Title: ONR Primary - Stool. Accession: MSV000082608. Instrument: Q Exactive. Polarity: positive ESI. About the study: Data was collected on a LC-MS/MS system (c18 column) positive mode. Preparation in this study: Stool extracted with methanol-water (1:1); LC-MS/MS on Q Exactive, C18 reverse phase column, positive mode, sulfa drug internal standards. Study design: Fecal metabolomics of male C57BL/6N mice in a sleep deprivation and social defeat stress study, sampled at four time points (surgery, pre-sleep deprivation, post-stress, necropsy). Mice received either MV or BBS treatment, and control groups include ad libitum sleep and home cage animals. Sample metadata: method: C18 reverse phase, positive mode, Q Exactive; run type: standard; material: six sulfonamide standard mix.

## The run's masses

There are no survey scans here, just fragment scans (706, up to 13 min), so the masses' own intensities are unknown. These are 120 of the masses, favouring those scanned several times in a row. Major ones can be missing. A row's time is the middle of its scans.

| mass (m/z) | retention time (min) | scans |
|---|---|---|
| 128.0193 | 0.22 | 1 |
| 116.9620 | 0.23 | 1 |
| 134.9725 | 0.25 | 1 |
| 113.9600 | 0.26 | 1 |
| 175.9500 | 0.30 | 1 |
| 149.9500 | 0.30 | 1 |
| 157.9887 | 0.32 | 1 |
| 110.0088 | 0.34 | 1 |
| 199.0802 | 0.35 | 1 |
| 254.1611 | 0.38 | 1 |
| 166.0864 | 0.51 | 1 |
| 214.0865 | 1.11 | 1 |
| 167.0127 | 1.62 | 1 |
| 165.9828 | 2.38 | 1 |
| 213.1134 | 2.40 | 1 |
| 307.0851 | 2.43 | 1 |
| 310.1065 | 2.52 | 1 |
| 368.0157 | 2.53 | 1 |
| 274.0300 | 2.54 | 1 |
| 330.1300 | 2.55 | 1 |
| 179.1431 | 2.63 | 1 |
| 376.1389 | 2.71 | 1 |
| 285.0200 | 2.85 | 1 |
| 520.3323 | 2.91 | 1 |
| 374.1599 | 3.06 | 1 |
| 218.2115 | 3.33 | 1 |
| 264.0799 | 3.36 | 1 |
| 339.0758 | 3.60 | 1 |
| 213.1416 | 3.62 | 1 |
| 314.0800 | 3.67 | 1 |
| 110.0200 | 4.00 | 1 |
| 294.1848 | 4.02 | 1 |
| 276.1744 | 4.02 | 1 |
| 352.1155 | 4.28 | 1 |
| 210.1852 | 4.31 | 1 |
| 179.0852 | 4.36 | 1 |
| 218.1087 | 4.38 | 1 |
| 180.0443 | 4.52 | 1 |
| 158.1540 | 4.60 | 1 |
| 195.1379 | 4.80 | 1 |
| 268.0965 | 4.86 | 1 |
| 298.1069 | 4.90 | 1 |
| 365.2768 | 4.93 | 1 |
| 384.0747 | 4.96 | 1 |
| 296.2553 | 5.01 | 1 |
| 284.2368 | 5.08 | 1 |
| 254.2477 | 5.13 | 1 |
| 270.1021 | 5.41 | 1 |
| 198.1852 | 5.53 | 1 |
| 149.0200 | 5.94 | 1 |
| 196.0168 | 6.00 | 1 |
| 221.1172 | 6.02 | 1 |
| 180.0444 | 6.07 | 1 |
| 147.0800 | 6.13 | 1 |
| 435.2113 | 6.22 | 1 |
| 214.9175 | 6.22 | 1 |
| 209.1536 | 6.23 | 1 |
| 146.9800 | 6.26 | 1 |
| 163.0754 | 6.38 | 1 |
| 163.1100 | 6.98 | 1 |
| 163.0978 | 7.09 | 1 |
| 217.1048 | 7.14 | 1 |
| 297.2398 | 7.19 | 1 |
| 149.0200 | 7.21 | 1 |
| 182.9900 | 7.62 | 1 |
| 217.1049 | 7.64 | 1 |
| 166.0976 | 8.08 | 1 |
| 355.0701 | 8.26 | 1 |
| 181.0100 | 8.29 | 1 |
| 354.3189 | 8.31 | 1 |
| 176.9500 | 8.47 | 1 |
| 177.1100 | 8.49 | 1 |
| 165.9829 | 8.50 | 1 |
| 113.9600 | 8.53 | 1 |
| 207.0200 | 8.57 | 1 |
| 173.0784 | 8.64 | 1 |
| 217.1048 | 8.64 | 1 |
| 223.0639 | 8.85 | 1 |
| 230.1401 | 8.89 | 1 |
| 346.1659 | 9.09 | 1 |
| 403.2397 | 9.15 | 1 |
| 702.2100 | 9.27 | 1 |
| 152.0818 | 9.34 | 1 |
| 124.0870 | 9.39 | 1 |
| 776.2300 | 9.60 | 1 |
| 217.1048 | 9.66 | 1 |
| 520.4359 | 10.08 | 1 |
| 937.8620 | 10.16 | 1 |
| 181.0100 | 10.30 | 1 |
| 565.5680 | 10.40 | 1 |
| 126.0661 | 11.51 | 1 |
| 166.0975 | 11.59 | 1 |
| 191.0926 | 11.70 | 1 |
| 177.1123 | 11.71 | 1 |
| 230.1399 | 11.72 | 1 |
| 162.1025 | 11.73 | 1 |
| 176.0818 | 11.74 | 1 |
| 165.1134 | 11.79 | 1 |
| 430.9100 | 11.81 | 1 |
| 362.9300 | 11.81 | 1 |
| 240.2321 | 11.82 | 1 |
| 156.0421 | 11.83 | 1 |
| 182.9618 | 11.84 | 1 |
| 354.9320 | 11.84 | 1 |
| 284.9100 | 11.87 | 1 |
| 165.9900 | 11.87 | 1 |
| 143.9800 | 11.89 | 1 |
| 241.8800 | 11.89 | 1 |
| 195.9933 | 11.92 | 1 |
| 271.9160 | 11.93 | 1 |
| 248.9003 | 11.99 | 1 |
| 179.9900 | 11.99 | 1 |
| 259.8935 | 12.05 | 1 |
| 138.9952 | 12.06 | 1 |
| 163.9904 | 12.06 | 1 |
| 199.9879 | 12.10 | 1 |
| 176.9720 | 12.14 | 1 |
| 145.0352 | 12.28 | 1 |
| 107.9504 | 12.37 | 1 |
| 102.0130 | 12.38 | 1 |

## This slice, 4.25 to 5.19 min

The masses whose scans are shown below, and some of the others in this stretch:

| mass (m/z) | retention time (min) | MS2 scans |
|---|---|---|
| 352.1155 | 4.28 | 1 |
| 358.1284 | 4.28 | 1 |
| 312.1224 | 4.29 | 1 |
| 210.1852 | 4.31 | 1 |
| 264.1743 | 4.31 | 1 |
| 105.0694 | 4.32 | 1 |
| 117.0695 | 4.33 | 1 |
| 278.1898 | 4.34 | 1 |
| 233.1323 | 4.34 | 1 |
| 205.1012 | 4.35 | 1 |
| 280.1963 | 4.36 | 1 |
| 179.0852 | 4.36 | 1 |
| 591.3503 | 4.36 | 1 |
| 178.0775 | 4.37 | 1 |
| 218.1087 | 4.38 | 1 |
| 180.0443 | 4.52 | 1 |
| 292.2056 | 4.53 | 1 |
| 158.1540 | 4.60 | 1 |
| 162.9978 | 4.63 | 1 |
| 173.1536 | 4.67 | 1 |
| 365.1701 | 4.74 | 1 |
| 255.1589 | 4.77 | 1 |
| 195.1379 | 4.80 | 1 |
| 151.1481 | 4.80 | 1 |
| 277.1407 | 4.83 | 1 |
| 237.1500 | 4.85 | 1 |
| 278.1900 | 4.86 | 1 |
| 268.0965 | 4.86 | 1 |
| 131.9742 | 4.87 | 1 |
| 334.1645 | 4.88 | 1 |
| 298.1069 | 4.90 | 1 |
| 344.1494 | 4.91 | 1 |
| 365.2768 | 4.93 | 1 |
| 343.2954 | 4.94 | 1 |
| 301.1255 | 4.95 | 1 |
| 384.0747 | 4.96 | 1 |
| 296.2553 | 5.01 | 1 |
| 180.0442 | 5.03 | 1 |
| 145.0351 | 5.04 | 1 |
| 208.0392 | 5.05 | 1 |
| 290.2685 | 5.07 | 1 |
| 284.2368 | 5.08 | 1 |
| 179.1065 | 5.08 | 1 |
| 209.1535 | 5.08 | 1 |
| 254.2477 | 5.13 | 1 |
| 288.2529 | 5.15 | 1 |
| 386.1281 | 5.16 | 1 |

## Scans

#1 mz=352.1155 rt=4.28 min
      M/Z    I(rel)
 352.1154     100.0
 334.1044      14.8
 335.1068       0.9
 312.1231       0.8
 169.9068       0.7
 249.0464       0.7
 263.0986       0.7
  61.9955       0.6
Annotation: C18H19NNaO5+; most likely C18H19NO5 as [M+Na]+. No structure assigned. Estimated probability 0.72.
Assigned peaks: 312.1231: C18H18NO4+ (HNaO lost); 334.1044: C18H17NNaO4+ (H2O lost); 352.1154: C18H19NNaO5+ precursor

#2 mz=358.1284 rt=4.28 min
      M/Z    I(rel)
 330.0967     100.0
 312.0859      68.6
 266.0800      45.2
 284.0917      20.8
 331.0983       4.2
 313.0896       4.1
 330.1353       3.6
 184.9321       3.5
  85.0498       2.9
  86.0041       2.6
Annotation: C19H20NO6+; most likely C19H19NO6 as [M+H]+. No structure assigned. Estimated probability 0.88.
Assigned peaks: 266.0800: C16H12NO3+ (C3H8O3 lost); 284.0917: C16H14NO4+ (C3H6O2 lost); 312.0859: C17H14NO5+ (C2H6O lost); 330.0967: C17H16NO6+ (C2H4 lost)
Chance of each structure for C19H19NO6 [M+H]+: CCOC(=O)c1cn2c(cc1=O)-c1cc3c(cc1CC2)OCC(O)CO3: 10%; not listed: 90%

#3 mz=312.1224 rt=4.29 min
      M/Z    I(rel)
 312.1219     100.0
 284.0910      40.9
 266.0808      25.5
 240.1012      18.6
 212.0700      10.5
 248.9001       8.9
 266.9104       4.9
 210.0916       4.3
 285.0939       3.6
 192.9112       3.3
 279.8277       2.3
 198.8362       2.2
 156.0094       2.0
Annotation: C18H18NO4+; most likely C18H17NO4 as [M+H]+. No structure assigned. Estimated probability 0.93.
Assigned peaks: 210.0916: C14H12NO+; 212.0700: C13H10NO2+; 240.1012: C15H14NO2+ (C3H4O2 lost); 266.0808: C16H12NO3+ (C2H6O lost); 284.0910: C16H14NO4+ (C2H4 lost); 312.1219: C18H18NO4+ precursor

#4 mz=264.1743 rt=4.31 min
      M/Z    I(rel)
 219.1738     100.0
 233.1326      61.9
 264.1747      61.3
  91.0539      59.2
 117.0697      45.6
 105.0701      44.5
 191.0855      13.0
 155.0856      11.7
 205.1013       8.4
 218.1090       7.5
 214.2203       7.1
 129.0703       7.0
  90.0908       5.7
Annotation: Composition C19H22N+; not identified further. Estimated probability 1.00. Likely class: Dibenzocycloheptenes.
Assigned peaks: 91.0539: C7H7+; 105.0701: C8H9+; 117.0697: C9H9+; 129.0703: C10H9+; 155.0856: C12H11+; 191.0855: C15H11+ (C4H11N lost); 205.1013: C16H13+ (C3H9N lost); 233.1326: C18H17+ (CH5N lost); 264.1747: C19H22N+ precursor

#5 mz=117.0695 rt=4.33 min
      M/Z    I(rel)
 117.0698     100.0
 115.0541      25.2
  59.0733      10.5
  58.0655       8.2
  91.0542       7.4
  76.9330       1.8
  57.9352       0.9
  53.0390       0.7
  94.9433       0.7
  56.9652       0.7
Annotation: Composition C9H9+; not identified further.

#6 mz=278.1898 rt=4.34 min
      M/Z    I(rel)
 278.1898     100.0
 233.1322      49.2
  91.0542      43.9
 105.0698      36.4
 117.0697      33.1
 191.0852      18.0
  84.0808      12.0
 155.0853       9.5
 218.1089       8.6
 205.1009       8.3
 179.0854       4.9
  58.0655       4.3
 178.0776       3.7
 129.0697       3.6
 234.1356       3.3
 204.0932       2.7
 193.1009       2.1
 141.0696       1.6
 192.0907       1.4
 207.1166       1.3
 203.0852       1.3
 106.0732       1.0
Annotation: [M+H]+ of Amitriptyline (C20H23N); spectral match. CN(C)CCC=C1c2ccccc2CCc2ccccc21 Stereochemistry is not determined.
Assigned peaks: 58.0655: C3H8N+ dimethyliminium; 84.0808: C5H10N+; 91.0542: C7H7+ benzyl/tropylium; 105.0698: C8H9+; 117.0697: C9H9+; 129.0697: C10H9+; 141.0696: C11H9+; 155.0853: C12H11+; 179.0854: C14H11+ (C6H13N lost); 191.0852: C15H11+ (C5H13N lost); 193.1009: C15H13+ (C5H11N lost); 205.1009: C16H13+ (*C=C1c2ccccc2CCc2ccccc21); 207.1166: C16H15+ (*C=C1c2ccccc2CCc2ccccc21); 218.1089: C17H14+•; 233.1322: C18H17+ (C2H7N lost); 278.1898: C20H24N+ precursor

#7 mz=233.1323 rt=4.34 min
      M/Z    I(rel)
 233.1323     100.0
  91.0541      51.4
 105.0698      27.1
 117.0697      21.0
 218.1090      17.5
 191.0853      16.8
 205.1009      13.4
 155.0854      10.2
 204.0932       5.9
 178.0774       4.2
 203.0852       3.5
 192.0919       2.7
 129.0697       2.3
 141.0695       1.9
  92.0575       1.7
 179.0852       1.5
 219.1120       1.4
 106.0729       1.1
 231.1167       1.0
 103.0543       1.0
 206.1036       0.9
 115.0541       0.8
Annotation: Composition C18H17+; not identified further. Estimated probability 1.00.
Assigned peaks: 91.0541: C7H7+; 105.0698: C8H9+; 117.0697: C9H9+; 129.0697: C10H9+; 155.0854: C12H11+ (C6H6 lost); 191.0853: C15H11+ (C3H6 lost); 203.0852: C16H11+ (C2H6 lost); 204.0932: C16H12+•; 205.1009: C16H13+ (C2H4 lost); 218.1090: C17H14+•; 233.1323: C18H17+ precursor

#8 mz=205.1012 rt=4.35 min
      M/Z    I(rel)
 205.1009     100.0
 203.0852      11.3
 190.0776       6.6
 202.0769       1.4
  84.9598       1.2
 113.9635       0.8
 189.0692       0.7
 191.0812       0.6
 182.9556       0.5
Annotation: Composition C16H13+; not identified further.

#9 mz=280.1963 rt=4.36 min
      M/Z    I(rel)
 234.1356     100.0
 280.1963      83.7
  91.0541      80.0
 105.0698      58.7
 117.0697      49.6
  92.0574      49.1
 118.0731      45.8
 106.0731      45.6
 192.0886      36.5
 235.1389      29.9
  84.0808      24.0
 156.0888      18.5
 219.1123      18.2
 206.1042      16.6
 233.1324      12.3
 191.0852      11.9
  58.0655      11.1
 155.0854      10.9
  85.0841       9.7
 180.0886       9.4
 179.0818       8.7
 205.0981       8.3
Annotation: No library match. No confident formula.

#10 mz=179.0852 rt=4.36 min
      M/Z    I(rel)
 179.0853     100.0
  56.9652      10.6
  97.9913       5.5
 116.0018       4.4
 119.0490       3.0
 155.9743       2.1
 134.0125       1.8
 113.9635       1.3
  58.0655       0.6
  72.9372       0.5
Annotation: Tentative composition C14H11+. Possibly formed in the source.

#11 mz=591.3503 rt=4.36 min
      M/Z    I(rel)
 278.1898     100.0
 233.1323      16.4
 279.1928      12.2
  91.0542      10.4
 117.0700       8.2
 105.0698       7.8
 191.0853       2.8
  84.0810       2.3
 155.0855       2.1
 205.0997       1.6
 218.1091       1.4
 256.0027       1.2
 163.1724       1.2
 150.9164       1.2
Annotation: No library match. Formula candidates: C29H55N2O6S2+, score 0.10.

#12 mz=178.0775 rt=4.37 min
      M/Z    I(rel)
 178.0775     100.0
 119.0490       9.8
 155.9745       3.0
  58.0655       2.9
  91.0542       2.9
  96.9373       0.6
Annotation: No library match. No confident formula.

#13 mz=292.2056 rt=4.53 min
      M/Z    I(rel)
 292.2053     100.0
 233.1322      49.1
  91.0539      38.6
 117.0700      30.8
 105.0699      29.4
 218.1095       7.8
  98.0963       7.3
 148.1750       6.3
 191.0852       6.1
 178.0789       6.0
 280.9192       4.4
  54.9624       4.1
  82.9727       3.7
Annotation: C21H26N+; most likely C21H25N as [M+H]+. No structure assigned. Estimated probability 0.96. Likely class: Dibenzocycloheptenes.
Assigned peaks: 91.0539: C7H7+; 98.0963: C6H12N+; 105.0699: C8H9+; 117.0700: C9H9+; 191.0852: C15H11+; 218.1095: C17H14+•; 233.1322: C18H17+ (C3H9N lost); 292.2053: C21H26N+ precursor
Chance of each structure: CCN(C)CCC=C1c2ccccc2CCc2ccccc21 as [M+H]+: 44%; CC(C)NCCC=C1c2ccccc2CCc2ccccc21 as [M+H]+: 17%; C[N+](C)(C)CCC=C1c2ccccc2CCc2ccccc21 as [M]+: 6%; not listed: 33%

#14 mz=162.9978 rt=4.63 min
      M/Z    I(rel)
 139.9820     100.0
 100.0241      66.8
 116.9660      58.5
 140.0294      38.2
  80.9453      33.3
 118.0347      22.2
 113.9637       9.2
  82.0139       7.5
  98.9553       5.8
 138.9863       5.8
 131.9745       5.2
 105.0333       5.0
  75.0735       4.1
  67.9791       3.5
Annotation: Likely inorganic or metal-containing ion. A better scan would help confirm this. Estimated probability 0.78.

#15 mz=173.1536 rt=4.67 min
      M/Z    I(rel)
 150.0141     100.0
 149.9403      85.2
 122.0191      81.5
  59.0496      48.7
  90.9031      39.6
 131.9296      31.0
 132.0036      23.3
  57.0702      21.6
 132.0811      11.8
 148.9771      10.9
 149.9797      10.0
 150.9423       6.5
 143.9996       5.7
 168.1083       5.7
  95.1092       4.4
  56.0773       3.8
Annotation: Composition C10H21O2+; not identified further. Some main peaks are unassigned, so the spectrum may be mixed.

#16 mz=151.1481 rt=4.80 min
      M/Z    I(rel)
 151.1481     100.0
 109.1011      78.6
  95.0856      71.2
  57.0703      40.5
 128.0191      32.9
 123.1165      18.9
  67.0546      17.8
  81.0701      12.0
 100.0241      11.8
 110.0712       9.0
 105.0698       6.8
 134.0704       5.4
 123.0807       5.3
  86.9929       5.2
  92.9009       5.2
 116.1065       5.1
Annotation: Composition C11H19+; not identified further. Estimated probability 1.00.
Assigned peaks: 57.0703: C4H9+ (C7H10 lost); 67.0546: C5H7+ (C6H12 lost); 81.0701: C6H9+ (C5H10 lost); 95.0856: C7H11+ (C4H8 lost); 109.1011: C8H13+ (C3H6 lost); 123.1165: C9H15+ (C2H4 lost); 151.1481: C11H19+ precursor

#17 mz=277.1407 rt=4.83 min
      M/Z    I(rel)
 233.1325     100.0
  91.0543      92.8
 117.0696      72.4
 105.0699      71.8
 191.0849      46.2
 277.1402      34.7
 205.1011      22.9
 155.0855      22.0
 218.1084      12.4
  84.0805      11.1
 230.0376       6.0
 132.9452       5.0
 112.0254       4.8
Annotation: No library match. No confident formula.

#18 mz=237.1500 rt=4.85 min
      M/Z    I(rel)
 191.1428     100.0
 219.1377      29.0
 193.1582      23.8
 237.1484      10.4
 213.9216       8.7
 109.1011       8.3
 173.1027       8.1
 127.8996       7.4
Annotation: Composition C14H21O3+; not identified further. Estimated probability 1.00.
Assigned peaks: 109.1011: C8H13+; 191.1428: C13H19O+ (CH2O2 lost); 193.1582: C13H21O+ (CO2 lost); 219.1377: C14H19O2+ (H2O lost); 237.1484: C14H21O3+ precursor

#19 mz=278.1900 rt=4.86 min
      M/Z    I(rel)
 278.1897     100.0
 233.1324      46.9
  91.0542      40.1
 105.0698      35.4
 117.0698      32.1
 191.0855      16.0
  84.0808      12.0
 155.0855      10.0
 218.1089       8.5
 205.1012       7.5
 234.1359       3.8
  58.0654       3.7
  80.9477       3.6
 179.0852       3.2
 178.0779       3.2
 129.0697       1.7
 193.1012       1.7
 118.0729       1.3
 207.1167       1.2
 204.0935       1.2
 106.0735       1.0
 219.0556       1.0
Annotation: C20H23N, seen as [M+H]+. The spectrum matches Amitriptyline, CN(C)CCC=C1c2ccccc2CCc2ccccc21 (MSI level 2). A positional isomer or stereoisomer could give the same spectrum.
Assigned peaks: 58.0654: C3H8N+ dimethyliminium; 84.0808: C5H10N+; 91.0542: C7H7+ benzyl/tropylium; 105.0698: C8H9+; 117.0698: C9H9+; 129.0697: C10H9+; 155.0855: C12H11+; 179.0852: C14H11+ (C6H13N lost); 191.0855: C15H11+ (C5H13N lost); 193.1012: C15H13+ (C5H11N lost); 205.1012: C16H13+ (*C=C1c2ccccc2CCc2ccccc21); 218.1089: C17H14+•; 233.1324: C18H17+ (C2H7N lost); 278.1897: C20H24N+ precursor

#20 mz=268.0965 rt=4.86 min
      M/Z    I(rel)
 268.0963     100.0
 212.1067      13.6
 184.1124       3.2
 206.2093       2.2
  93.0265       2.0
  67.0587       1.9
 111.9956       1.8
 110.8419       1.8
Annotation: Composition C16H14NO3+; not identified further. Estimated probability 0.97. Likely class: Coumarins and derivatives.
Assigned peaks: 184.1124: C13H14N+ (C3O3 lost); 212.1067: C14H14NO+ (C2O2 lost); 268.0963: C16H14NO3+ precursor

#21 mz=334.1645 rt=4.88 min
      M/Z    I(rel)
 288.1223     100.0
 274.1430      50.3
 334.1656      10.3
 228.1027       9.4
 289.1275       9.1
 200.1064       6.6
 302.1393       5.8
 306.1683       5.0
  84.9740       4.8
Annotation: Composition C18H24NO5+; not identified further. Estimated probability 0.99.
Assigned peaks: 200.1064: C13H14NO+; 228.1027: C14H14NO2+; 274.1430: C16H20NO3+ (C2H4O2 lost); 288.1223: C16H18NO4+ (C2H6O lost); 302.1393: C17H20NO4+ (CH4O lost); 306.1683: C17H24NO4+ (CO lost); 334.1656: C18H24NO5+ precursor

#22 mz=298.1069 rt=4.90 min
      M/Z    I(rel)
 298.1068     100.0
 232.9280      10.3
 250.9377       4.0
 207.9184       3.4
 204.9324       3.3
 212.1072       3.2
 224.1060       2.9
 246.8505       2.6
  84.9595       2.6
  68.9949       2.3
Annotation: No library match. No confident formula. Mass differences fit C2H2O3 to 224.1060, C3H2O3 to 212.1072.

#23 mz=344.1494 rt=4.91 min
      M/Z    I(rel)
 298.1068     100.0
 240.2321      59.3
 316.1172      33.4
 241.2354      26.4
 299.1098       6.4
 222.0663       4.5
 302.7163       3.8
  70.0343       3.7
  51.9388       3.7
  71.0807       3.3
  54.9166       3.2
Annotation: C19H22NO5+; most likely C19H21NO5 as [M+H]+. No structure assigned. Estimated probability 0.84.
Assigned peaks: 298.1068: C17H16NO4+ (C2H6O lost); 316.1172: C17H18NO5+ (C2H4 lost)

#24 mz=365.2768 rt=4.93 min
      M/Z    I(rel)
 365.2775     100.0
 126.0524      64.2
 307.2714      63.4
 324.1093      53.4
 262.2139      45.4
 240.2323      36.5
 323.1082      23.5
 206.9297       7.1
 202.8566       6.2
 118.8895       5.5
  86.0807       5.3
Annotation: [M+Na]+ of C19H38N2O3: Lauramidopropyl betaine, CCCCCCCCCCCC(=O)NCCC[N+](C)(C)CC(=O)[O-], or an isomer much like it. Estimated probability 0.90.
Assigned peaks: 126.0524: C4H9NNaO2+; 240.2323: C15H30NO+; 262.2139: C15H29NNaO+; 307.2714: C17H36N2NaO+ (C2H2O2 lost); 365.2775: C19H38N2NaO3+ precursor

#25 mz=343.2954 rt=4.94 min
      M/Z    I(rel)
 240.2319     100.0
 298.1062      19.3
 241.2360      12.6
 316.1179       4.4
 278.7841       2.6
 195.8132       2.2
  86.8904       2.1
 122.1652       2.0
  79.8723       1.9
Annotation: Comes out with scan 24, and the two masses fit one molecule, C19H38N2O3, as [M+Na]+ there and [M+H]+ here. So this ion is probably C19H39N2O3+.
Assigned peaks: 240.2319: C15H30NO+

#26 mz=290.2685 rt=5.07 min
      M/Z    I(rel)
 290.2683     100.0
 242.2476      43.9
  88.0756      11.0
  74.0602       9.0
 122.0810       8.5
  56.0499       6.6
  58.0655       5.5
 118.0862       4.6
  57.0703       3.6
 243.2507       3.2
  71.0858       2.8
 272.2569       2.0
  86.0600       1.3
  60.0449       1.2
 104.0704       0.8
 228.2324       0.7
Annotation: Composition C16H36NO3+; not identified further. Estimated probability 0.99. Likely class: Organonitrogen compounds.
Assigned peaks: 56.0499: C3H6N+; 57.0703: C4H9+; 58.0655: C3H8N+; 71.0858: C5H11+; 74.0602: C3H8NO+; 88.0756: C4H10NO+; 118.0862: C5H12NO2+; 122.0810: C4H12NO3+; 242.2476: C15H32NO+ (CH4O2 lost); 272.2569: C16H34NO2+ (H2O lost); 290.2683: C16H36NO3+ precursor

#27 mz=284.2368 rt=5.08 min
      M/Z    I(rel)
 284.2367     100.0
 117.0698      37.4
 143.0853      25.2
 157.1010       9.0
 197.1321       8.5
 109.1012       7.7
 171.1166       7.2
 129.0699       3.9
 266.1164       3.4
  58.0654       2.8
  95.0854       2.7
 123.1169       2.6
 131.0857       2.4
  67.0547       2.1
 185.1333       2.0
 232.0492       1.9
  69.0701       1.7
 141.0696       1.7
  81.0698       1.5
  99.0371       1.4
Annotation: Composition C20H30N+; not identified further. Estimated probability 1.00.
Assigned peaks: 58.0654: C3H8N+; 67.0547: C5H7+; 69.0701: C5H9+; 81.0698: C6H9+; 95.0854: C7H11+; 109.1012: C8H13+; 117.0698: C9H9+; 123.1169: C9H15+; 129.0699: C10H9+; 131.0857: C10H11+; 141.0696: C11H9+; 143.0853: C11H11+; 157.1010: C12H13+; 171.1166: C13H15+; 197.1321: C15H17+ (C5H13N lost); 284.2367: C20H30N+ precursor

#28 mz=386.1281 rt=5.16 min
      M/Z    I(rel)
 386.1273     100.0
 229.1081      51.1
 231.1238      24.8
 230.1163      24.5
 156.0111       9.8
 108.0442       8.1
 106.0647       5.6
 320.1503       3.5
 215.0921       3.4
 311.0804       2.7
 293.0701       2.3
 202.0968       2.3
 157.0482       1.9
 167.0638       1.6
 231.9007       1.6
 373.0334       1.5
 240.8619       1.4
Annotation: Level 3: related to the [M+H]+ ion of Sulfapyrazole, Cc1cc(NS(=O)(=O)c2ccc(N)cc2)n(-c2ccccc2)n1, with +C2H3NO (+57.0215 Da). Likely C18H19N5O3S, observed as [M+H]+. The formula is firmer than the structure.
Assigned peaks: 106.0647: C7H8N+; 108.0442: C6H6NO+; 156.0111: C6H6NO2S+; 202.0968: C11H12N3O+; 215.0921: C11H11N4O+; 229.1081: C12H13N4O+; 231.1238: C12H15N4O+; 293.0701: C12H13N4O3S+ (C6H7N lost); 386.1273: C18H20N5O3S+ precursor

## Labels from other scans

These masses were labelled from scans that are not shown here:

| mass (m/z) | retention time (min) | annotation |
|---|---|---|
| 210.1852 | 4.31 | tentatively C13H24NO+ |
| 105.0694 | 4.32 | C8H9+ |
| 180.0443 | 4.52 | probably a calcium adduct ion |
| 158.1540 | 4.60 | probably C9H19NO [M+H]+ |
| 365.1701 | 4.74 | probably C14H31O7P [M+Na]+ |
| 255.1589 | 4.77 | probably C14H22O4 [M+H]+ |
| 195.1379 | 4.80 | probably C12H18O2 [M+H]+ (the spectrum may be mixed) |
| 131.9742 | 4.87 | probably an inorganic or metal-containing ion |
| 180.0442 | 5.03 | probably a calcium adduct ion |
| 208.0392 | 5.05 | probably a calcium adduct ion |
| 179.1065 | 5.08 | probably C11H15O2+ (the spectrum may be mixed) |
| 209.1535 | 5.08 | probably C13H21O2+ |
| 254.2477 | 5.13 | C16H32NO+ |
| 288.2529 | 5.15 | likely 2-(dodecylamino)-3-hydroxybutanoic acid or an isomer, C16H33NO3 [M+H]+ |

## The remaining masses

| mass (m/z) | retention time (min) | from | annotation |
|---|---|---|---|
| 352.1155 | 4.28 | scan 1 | probably C18H19NO5 [M+Na]+ |
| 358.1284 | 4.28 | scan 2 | probably C19H19NO6 [M+H]+ |
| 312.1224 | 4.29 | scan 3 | probably C18H17NO4 [M+H]+ |
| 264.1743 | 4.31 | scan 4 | C19H22N+ |
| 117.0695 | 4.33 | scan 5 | probably C9H9+ |
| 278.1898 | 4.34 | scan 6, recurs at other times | putatively Amitriptyline, C20H23N [M+H]+ (perhaps background, or a peak's tail) |
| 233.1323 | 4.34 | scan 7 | C18H17+ |
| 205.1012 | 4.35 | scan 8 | probably C16H13+ |
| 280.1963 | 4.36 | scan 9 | unknown |
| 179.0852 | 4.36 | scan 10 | tentatively C14H11+ |
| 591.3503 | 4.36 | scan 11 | unknown |
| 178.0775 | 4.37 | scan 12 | unknown |
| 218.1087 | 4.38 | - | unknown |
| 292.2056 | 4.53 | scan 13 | probably C21H25N [M+H]+ |
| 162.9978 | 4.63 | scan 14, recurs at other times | probably an inorganic or metal-containing ion (perhaps background, or a peak's tail) |
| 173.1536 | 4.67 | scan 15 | probably C10H21O2+ (the spectrum may be mixed) |
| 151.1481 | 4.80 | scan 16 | C11H19+ |
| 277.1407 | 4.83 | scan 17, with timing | probably [M+Na]+ of the molecule that gives 255.1589 (C14H22O4) |
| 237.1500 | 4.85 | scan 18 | C14H21O3+ |
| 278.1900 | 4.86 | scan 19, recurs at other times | putatively Amitriptyline, C20H23N [M+H]+ (perhaps background, or a peak's tail) |
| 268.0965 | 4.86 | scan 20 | C16H14NO3+ |
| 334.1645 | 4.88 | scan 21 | C18H24NO5+ |
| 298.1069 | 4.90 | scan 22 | unknown |
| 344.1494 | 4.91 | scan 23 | probably C19H21NO5 [M+H]+ |
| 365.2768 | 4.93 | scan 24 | Lauramidopropyl betaine or an isomer, C19H38N2O3 [M+Na]+, usually a lab contaminant |
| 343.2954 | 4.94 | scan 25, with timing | probably [M+H]+ of the molecule that gives 365.2768 (Lauramidopropyl betaine or an isomer), usually a lab contaminant |
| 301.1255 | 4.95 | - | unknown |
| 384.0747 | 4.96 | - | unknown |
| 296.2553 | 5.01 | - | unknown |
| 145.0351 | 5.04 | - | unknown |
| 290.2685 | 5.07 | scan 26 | C16H36NO3+ |
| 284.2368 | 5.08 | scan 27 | C20H30N+ |
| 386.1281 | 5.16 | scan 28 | probably C18H19N5O3S [M+H]+ |

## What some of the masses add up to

- At 4.77 min, 2 masses probably come from one molecule, C14H22O4: 255.1589 [M+H]+ and 277.1407 [M+Na]+.
- At 4.93 min, 2 masses probably come from one molecule, Lauramidopropyl betaine or an isomer (C19H38N2O3), usually a lab contaminant: 365.2768 [M+Na]+ and 343.2954 [M+H]+.